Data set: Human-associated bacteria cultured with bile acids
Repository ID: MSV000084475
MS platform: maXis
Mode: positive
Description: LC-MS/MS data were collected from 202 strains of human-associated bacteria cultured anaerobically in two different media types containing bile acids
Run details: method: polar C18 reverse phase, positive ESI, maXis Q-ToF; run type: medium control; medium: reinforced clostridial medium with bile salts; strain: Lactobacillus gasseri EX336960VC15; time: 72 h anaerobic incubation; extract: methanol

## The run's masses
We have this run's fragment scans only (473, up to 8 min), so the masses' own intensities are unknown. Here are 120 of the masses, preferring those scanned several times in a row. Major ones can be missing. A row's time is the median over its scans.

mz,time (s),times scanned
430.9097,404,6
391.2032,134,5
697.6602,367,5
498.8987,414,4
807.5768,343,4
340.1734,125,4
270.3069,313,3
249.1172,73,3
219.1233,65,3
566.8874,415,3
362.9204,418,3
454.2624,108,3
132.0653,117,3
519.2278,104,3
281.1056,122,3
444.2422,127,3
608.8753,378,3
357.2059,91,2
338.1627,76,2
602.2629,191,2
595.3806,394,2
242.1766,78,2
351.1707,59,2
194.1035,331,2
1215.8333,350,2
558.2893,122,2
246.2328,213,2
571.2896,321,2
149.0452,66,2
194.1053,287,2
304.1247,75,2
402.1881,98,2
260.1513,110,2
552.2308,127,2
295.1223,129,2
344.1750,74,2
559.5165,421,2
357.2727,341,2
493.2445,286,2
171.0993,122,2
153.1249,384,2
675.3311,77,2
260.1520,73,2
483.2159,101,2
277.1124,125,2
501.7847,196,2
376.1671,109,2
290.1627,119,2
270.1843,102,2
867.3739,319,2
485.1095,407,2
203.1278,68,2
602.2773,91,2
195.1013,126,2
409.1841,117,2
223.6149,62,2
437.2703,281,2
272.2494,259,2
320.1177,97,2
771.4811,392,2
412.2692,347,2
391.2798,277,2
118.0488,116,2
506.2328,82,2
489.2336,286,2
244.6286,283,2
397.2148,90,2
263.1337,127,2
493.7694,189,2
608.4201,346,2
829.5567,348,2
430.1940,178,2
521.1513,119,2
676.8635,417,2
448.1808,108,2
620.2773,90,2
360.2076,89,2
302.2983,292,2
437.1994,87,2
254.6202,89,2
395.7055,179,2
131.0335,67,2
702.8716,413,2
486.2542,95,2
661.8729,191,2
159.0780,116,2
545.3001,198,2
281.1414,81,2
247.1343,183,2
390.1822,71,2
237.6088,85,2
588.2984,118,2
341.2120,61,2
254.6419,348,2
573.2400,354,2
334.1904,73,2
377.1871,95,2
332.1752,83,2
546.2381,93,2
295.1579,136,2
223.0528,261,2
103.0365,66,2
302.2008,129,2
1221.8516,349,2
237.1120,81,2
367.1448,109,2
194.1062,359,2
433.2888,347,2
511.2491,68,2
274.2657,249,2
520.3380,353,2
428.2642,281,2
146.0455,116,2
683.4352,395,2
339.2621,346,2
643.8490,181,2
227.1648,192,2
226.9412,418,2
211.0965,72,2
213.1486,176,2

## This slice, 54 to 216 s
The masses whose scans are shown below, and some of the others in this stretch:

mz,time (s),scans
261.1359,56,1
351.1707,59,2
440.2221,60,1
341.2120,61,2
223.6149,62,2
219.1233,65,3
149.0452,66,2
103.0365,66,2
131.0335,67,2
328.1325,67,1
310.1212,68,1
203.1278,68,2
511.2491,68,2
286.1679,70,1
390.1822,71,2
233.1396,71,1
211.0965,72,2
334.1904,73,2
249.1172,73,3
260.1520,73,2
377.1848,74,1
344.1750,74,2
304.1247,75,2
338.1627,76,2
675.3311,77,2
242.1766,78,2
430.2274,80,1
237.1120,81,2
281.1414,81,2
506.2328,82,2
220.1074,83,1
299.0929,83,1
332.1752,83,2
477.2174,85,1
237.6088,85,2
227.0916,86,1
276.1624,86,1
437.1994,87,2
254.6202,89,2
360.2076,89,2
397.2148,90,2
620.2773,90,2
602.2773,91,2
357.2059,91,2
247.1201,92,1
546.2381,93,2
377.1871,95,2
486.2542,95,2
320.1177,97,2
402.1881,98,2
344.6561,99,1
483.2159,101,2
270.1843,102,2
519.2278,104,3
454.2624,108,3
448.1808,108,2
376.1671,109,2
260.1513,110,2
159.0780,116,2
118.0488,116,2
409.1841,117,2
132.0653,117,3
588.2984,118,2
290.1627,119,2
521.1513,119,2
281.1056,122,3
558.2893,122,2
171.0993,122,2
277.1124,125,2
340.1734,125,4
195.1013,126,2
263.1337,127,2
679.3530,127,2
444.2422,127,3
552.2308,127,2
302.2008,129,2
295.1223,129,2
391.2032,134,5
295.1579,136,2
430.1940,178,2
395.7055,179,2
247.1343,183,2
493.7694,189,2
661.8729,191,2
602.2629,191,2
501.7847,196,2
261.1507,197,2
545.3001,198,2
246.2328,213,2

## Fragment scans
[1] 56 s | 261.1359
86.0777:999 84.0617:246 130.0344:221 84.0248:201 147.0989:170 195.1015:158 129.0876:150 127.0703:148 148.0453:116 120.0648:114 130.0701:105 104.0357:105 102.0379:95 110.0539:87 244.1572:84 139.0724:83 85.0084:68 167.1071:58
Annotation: Formula: undetermined. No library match.

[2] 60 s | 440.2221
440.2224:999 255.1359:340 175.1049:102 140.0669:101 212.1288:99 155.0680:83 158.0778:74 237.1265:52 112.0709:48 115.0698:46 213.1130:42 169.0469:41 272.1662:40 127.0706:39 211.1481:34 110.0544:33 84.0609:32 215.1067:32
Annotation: Formula: undetermined. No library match.

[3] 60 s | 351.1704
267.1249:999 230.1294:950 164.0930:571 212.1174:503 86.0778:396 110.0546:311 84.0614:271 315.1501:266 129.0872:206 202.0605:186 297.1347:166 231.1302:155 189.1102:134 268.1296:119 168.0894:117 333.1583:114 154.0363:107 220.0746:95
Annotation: Precursor loses H2O to 333.1583, 2 H2O to 315.1501. Formula: undetermined. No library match.

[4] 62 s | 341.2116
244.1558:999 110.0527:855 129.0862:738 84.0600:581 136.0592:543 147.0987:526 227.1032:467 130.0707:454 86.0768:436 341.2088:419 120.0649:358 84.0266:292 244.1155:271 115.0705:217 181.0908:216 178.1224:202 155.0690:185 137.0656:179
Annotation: Small ions: 120.0649 C4H10NO3+. Formula: undetermined. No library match.

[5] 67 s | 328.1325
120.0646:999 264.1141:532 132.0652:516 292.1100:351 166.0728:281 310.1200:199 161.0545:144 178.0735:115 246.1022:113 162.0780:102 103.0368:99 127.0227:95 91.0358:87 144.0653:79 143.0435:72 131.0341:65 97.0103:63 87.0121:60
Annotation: Precursor loses 2 H2O to 292.1100. Candidate ion formulas, none certain: C14H22N3O4S+ 0.51. The first would be C14H21N3O4S as [M+H]+. Assuming C14H22N3O4S+: fragments: 292.1100 C14H18N3O2S+, 144.0653 C6H10NO3+, 132.0652 C5H10NO3+, 131.0341 C5H7O4+, 120.0646 C4H10NO3+, 97.0103 C5H5S+. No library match.

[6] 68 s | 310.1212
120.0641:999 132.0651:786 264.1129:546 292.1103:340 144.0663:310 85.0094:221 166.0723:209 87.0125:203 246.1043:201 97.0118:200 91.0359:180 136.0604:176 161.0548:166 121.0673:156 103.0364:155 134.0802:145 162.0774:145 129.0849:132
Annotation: Precursor loses H2O to 292.1103, CH2O2 + H2O to 246.1043. Small ions: 144.0663 C6H10NO3+, 132.0651 C5H10NO3+. Formula: undetermined. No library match.

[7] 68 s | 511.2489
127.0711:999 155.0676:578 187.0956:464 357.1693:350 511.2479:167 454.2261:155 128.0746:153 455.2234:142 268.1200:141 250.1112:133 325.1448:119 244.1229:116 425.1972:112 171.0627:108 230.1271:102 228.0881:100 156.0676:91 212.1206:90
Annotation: Tentative composition C22H35N6O8+. A better scan would help confirm this. Confidence 0.85.
Assigned peaks: 187.0956 C9H15O4+; 228.0881 C11H10N5O+; 250.1112 C16H14N2O+•; 268.1200 C14H14N5O+; 455.2234 C19H31N6O7+; 511.2479 C22H35N6O8+ (precursor)

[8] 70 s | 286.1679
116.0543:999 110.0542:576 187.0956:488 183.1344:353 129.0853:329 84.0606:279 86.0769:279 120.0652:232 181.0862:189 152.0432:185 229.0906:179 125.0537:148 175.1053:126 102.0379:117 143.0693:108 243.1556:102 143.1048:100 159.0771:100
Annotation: Formula: undetermined. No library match.

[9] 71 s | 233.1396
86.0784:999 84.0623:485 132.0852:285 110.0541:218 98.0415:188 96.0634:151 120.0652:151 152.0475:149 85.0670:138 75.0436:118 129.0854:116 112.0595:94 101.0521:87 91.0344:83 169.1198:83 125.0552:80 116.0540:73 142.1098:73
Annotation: Tentative composition C12H17N4O+. This ion alone may not settle the call. Much of the strong signal is not assigned to this ion.

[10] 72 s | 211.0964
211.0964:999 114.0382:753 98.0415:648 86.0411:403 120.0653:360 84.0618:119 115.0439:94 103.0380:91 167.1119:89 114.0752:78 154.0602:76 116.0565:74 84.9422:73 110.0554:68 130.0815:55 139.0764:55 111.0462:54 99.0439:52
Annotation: Small ions: 103.0380 C4H7O3+. Formula: undetermined. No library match.

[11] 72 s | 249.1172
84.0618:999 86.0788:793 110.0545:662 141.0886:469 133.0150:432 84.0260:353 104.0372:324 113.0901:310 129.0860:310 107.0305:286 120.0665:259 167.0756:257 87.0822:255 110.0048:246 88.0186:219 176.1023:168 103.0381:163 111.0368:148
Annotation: Formula: undetermined. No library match.

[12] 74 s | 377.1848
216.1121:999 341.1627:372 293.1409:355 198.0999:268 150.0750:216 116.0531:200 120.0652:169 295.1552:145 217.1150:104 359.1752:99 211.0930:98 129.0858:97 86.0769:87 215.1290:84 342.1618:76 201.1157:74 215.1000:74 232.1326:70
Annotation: Precursor loses 2 H2O to 341.1627. Small ions: 120.0652 C4H10NO3+. Candidate ion formulas, none certain: C15H29N4O5S+ 0.13. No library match.

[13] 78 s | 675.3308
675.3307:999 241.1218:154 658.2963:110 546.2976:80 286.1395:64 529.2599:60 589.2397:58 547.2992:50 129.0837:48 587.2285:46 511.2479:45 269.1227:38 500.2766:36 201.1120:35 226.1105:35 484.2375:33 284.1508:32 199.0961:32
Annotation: Ion C27H47N8O12+, likely [M+H]+ of C27H46N8O12; structure open. A better scan would help confirm this. Confidence 0.82.
Structure candidates for C27H46N8O12 [M+H]+, most likely first: 0.13 CC(C)CC(NC(=O)C(CCC(=O)O)NC(=O)C(N)CCCN=C(N)N)C(=O)NC(CCC(=O)O)C(=O)NC(CCC(=O)O)C(=O)O; 0.04 CCC(C)C(NC(=O)C(CCC(=O)O)NC(=O)C(N)CCCNC(=N)N)C(=O)NC(CCC(=O)O)C(=O)NC(CCC(=O)O)C(=O)O (in silico); 0.83 none of these
Assigned peaks: 199.0961 C10H15O4+; 201.1120 C10H17O4+; 226.1105 C14H14N2O+•; 241.1218 C16H17O2+; 269.1227 C10H21O8+; 500.2766 C25H36N6O5+•; 587.2285 C23H35N6O12+; 675.3307 C27H47N8O12+ (precursor)

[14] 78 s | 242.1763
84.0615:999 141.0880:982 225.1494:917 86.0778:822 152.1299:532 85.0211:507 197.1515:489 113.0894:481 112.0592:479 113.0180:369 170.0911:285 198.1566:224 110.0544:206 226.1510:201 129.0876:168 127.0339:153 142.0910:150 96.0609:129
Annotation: Tentative composition C13H24NO3+. Much of the strong signal is not assigned to this ion.

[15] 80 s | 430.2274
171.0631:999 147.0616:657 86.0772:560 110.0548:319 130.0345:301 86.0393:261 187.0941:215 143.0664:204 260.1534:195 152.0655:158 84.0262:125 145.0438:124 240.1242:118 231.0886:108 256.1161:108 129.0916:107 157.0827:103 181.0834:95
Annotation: Tentative composition C18H32N5O7+. A better scan would help confirm this.

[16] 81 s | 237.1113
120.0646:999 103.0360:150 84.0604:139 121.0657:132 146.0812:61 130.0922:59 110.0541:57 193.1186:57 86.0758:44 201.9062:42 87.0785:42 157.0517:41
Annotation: Formula: undetermined. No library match.

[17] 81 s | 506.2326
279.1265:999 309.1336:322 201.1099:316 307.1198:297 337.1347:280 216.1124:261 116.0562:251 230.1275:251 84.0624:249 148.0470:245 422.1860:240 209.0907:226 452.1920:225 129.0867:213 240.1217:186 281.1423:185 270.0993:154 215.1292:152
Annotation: Tentative composition C21H36N3O11+. A better scan would help confirm this. Confidence 0.51.
Assigned peaks: 215.1292 C14H17NO+•; 216.1124 C12H14N3O+; 230.1275 C13H16N3O+; 240.1217 C12H18NO4+; 270.0993 C15H14N2O3+•; 279.1265 C18H17NO2+•; 281.1423 C18H19NO2+•; 309.1336 C16H21O6+

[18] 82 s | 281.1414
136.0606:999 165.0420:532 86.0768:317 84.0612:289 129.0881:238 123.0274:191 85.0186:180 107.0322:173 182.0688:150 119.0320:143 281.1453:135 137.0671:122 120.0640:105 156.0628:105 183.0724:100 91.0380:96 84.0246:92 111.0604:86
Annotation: Small ions: 91.0380 C3H7O3+. Formula: undetermined. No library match.

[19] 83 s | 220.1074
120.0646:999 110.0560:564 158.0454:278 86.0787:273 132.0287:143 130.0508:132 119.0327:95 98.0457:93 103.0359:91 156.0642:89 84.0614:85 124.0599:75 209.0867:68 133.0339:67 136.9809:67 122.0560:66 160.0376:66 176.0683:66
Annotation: Formula: undetermined. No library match.

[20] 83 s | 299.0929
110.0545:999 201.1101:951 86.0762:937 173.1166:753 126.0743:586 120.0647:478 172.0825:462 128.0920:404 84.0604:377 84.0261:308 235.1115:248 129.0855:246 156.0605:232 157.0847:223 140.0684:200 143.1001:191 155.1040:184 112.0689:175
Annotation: Formula: undetermined. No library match.

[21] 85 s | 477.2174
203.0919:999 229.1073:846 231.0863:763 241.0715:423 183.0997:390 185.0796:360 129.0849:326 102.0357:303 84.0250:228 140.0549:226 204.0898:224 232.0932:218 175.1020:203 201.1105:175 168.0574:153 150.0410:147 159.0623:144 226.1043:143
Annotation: Ion C19H33N4O10+, likely [M+H]+ of C19H32N4O10; structure open. A better scan would help confirm this. Confidence 0.86.
Structure candidates for C19H32N4O10 [M+H]+, most likely first: 0.12 CC(C)C(NC(=O)C(CCC(=O)O)NC(=O)C(CCC(=O)O)NC(=O)C(N)C(C)O)C(=O)O (in silico); 0.88 none of these
Assigned peaks: 140.0549 C3H10NO5+; 168.0574 C12H8O+•; 183.0997 C8H13N3O2+•; 185.0796 C7H11N3O3+•; 204.0898 C11H12N2O2+•; 226.1043 C6H16N3O6+; 232.0932 C8H14N3O5+

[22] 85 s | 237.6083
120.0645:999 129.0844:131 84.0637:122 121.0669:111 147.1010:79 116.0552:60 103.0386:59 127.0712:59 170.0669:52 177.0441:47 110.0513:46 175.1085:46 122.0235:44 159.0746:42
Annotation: Formula: undetermined. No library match.

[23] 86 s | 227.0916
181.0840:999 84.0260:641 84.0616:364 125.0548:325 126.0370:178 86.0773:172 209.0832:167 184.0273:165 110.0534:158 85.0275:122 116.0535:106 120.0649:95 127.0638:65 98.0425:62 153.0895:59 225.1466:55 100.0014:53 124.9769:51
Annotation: Tentative composition C11H15O5+. The call may need more than this one scan. Much of the strong signal is not assigned to this ion.

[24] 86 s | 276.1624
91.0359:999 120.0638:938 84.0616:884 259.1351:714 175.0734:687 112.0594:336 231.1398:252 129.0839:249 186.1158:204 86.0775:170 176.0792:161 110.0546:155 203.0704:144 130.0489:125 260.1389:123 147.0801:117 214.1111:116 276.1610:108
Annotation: Precursor loses NH3 to 259.1351, CH3NO to 231.1398. Formula: undetermined. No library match.

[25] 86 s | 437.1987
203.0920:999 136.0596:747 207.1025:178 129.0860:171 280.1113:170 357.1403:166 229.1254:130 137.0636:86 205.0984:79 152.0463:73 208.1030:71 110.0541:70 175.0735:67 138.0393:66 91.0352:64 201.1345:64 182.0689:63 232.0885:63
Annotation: Formula: undetermined. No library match.

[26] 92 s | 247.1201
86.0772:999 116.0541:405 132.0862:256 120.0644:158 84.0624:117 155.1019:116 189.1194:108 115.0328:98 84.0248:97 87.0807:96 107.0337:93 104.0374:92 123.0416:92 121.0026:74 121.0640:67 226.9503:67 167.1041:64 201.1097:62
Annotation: Formula: undetermined. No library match.

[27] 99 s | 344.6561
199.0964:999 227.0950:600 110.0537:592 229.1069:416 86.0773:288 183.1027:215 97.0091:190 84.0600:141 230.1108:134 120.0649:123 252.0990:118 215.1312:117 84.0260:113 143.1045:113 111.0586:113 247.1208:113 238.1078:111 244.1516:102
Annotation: Small ions: 120.0649 C4H10NO3+. Formula: undetermined. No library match.

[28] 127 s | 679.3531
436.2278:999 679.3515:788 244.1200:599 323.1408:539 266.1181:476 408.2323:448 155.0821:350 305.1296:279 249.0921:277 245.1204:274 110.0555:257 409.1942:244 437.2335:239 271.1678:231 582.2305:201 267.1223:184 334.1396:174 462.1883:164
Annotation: Tentative composition C29H47N10O9+. A better scan would help confirm this. Confidence 0.75.
Structure candidates for C29H46N10O9 [M+H]+, most likely first: 0.28 CC(C)CC(NC(=O)CNC(=O)C(CCC(N)=O)NC(=O)C(N)Cc1cnc[nH]1)C(=O)N1CCCC1C(=O)NC(CCC(N)=O)C(=O)O; 0.05 CC(NC(=O)C(NC(=O)C(Cc1cnc[nH]1)NC(=O)C(N)CCC(N)=O)C(C)C)C(=O)N1CCCC1C(=O)NC(CCC(N)=O)C(=O)O (in silico); 0.67 none of these
Assigned peaks: 155.0821 C7H11N2O2+; 244.1200 C12H14N5O+; 249.0921 C17H13O2+; 266.1181 C17H16NO2+; 679.3515 C29H47N10O9+ (precursor)

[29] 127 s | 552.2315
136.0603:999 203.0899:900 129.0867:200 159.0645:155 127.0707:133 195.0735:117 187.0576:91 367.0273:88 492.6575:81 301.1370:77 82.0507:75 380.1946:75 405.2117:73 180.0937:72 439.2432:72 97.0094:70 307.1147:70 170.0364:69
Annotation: Tentative composition C23H38NO14+. A better scan would help confirm this. Confidence 0.66.
Assigned peaks: 136.0603 C4H10NO4+; 159.0645 C7H11O4+; 405.2117 C19H33O9+

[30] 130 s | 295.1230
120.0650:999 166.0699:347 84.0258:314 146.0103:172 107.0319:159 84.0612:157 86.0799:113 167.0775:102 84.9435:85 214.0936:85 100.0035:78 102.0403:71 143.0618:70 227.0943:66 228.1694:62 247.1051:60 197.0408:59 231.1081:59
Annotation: Small ions: 120.0650 C4H10NO3+. Formula: undetermined. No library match.

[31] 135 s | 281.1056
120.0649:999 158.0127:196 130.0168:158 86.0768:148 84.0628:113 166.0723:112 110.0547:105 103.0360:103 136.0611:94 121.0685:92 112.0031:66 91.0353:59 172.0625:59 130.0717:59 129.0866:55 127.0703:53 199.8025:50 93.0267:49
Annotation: Formula: undetermined. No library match.

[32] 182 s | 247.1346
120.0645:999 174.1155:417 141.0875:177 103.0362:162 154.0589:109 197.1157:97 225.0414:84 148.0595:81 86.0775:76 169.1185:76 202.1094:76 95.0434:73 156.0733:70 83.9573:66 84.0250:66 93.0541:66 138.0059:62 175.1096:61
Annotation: Small ions: 93.0541 C3H9O3+. Formula: undetermined. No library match.

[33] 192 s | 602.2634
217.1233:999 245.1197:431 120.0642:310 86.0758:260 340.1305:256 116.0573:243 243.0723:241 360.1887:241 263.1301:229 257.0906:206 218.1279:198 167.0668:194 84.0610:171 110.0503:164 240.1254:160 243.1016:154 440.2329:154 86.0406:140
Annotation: Ion C29H40N5O7S+, likely [M+H]+ of C29H39N5O7S; structure open. A better scan would help confirm this. Confidence 0.90.
Structure candidates for C29H39N5O7S [M+H]+, most likely first: 0.20 CSCCC(NC(=O)C1CCC(=O)N1)C(=O)N1CCCC1C(=O)NC(Cc1ccccc1)C(=O)N1CCCC1C(=O)O (in silico); 0.80 none of these
Assigned peaks: 167.0668 C4H11N2O5+; 217.1233 C14H17O2+; 243.0723 C8H11N4O5+; 245.1197 C12H21O3S+; 360.1887 C14H26N5O6+

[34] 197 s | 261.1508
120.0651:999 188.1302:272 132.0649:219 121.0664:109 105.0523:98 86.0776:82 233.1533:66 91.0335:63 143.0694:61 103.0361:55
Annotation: Formula: undetermined. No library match.

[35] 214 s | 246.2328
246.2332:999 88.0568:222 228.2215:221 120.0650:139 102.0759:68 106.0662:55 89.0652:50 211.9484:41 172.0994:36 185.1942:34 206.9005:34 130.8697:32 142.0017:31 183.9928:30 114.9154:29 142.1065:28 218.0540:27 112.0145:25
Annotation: Precursor loses H2O to 228.2215. Formula: undetermined. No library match.

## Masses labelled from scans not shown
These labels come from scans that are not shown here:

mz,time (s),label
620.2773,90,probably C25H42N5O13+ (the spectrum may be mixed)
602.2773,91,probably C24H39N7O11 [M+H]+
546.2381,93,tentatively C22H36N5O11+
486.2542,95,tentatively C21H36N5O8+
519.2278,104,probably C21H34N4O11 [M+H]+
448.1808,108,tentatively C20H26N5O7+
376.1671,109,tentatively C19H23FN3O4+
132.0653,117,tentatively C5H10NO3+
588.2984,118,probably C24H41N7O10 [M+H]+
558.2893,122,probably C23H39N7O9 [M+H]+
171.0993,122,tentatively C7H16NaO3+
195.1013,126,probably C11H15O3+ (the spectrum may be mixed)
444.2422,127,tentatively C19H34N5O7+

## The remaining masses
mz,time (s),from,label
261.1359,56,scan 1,unknown
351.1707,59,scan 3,unknown
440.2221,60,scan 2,unknown
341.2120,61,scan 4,unknown
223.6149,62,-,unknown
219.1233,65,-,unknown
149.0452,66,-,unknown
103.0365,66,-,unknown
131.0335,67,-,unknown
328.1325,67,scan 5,unknown
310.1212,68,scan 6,unknown
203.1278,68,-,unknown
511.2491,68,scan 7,tentatively C22H35N6O8+
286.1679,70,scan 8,unknown
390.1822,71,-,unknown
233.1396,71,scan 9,tentatively C12H17N4O+ (the spectrum may be mixed)
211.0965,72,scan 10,unknown
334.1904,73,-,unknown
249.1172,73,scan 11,unknown
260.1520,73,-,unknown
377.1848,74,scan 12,unknown
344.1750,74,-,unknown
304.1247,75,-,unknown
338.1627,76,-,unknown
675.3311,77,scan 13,probably C27H46N8O12 [M+H]+
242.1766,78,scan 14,tentatively C13H24NO3+ (the spectrum may be mixed)
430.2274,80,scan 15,tentatively C18H32N5O7+
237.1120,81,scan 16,unknown
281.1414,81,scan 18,unknown
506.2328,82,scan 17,tentatively C21H36N3O11+
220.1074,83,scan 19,unknown
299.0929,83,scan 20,unknown
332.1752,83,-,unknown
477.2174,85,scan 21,probably C19H32N4O10 [M+H]+
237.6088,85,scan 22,unknown
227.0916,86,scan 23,tentatively C11H15O5+ (the spectrum may be mixed)
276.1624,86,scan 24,unknown
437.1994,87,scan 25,unknown
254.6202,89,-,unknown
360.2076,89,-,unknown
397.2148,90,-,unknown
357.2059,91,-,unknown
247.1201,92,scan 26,unknown
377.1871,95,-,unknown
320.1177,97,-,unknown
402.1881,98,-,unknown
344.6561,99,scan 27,unknown
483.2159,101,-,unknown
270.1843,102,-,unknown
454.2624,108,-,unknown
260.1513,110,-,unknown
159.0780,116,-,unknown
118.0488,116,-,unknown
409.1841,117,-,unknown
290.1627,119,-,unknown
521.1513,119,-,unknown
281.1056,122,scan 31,unknown
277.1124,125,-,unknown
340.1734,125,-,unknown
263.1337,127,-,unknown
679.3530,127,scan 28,tentatively C29H47N10O9+
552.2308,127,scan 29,tentatively C23H38NO14+
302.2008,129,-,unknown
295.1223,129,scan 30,unknown
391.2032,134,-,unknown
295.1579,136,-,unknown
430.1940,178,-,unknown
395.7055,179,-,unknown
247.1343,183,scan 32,unknown
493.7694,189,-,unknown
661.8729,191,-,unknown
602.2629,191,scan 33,probably C29H39N5O7S [M+H]+
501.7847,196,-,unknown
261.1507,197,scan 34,unknown
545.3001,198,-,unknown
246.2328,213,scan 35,unknown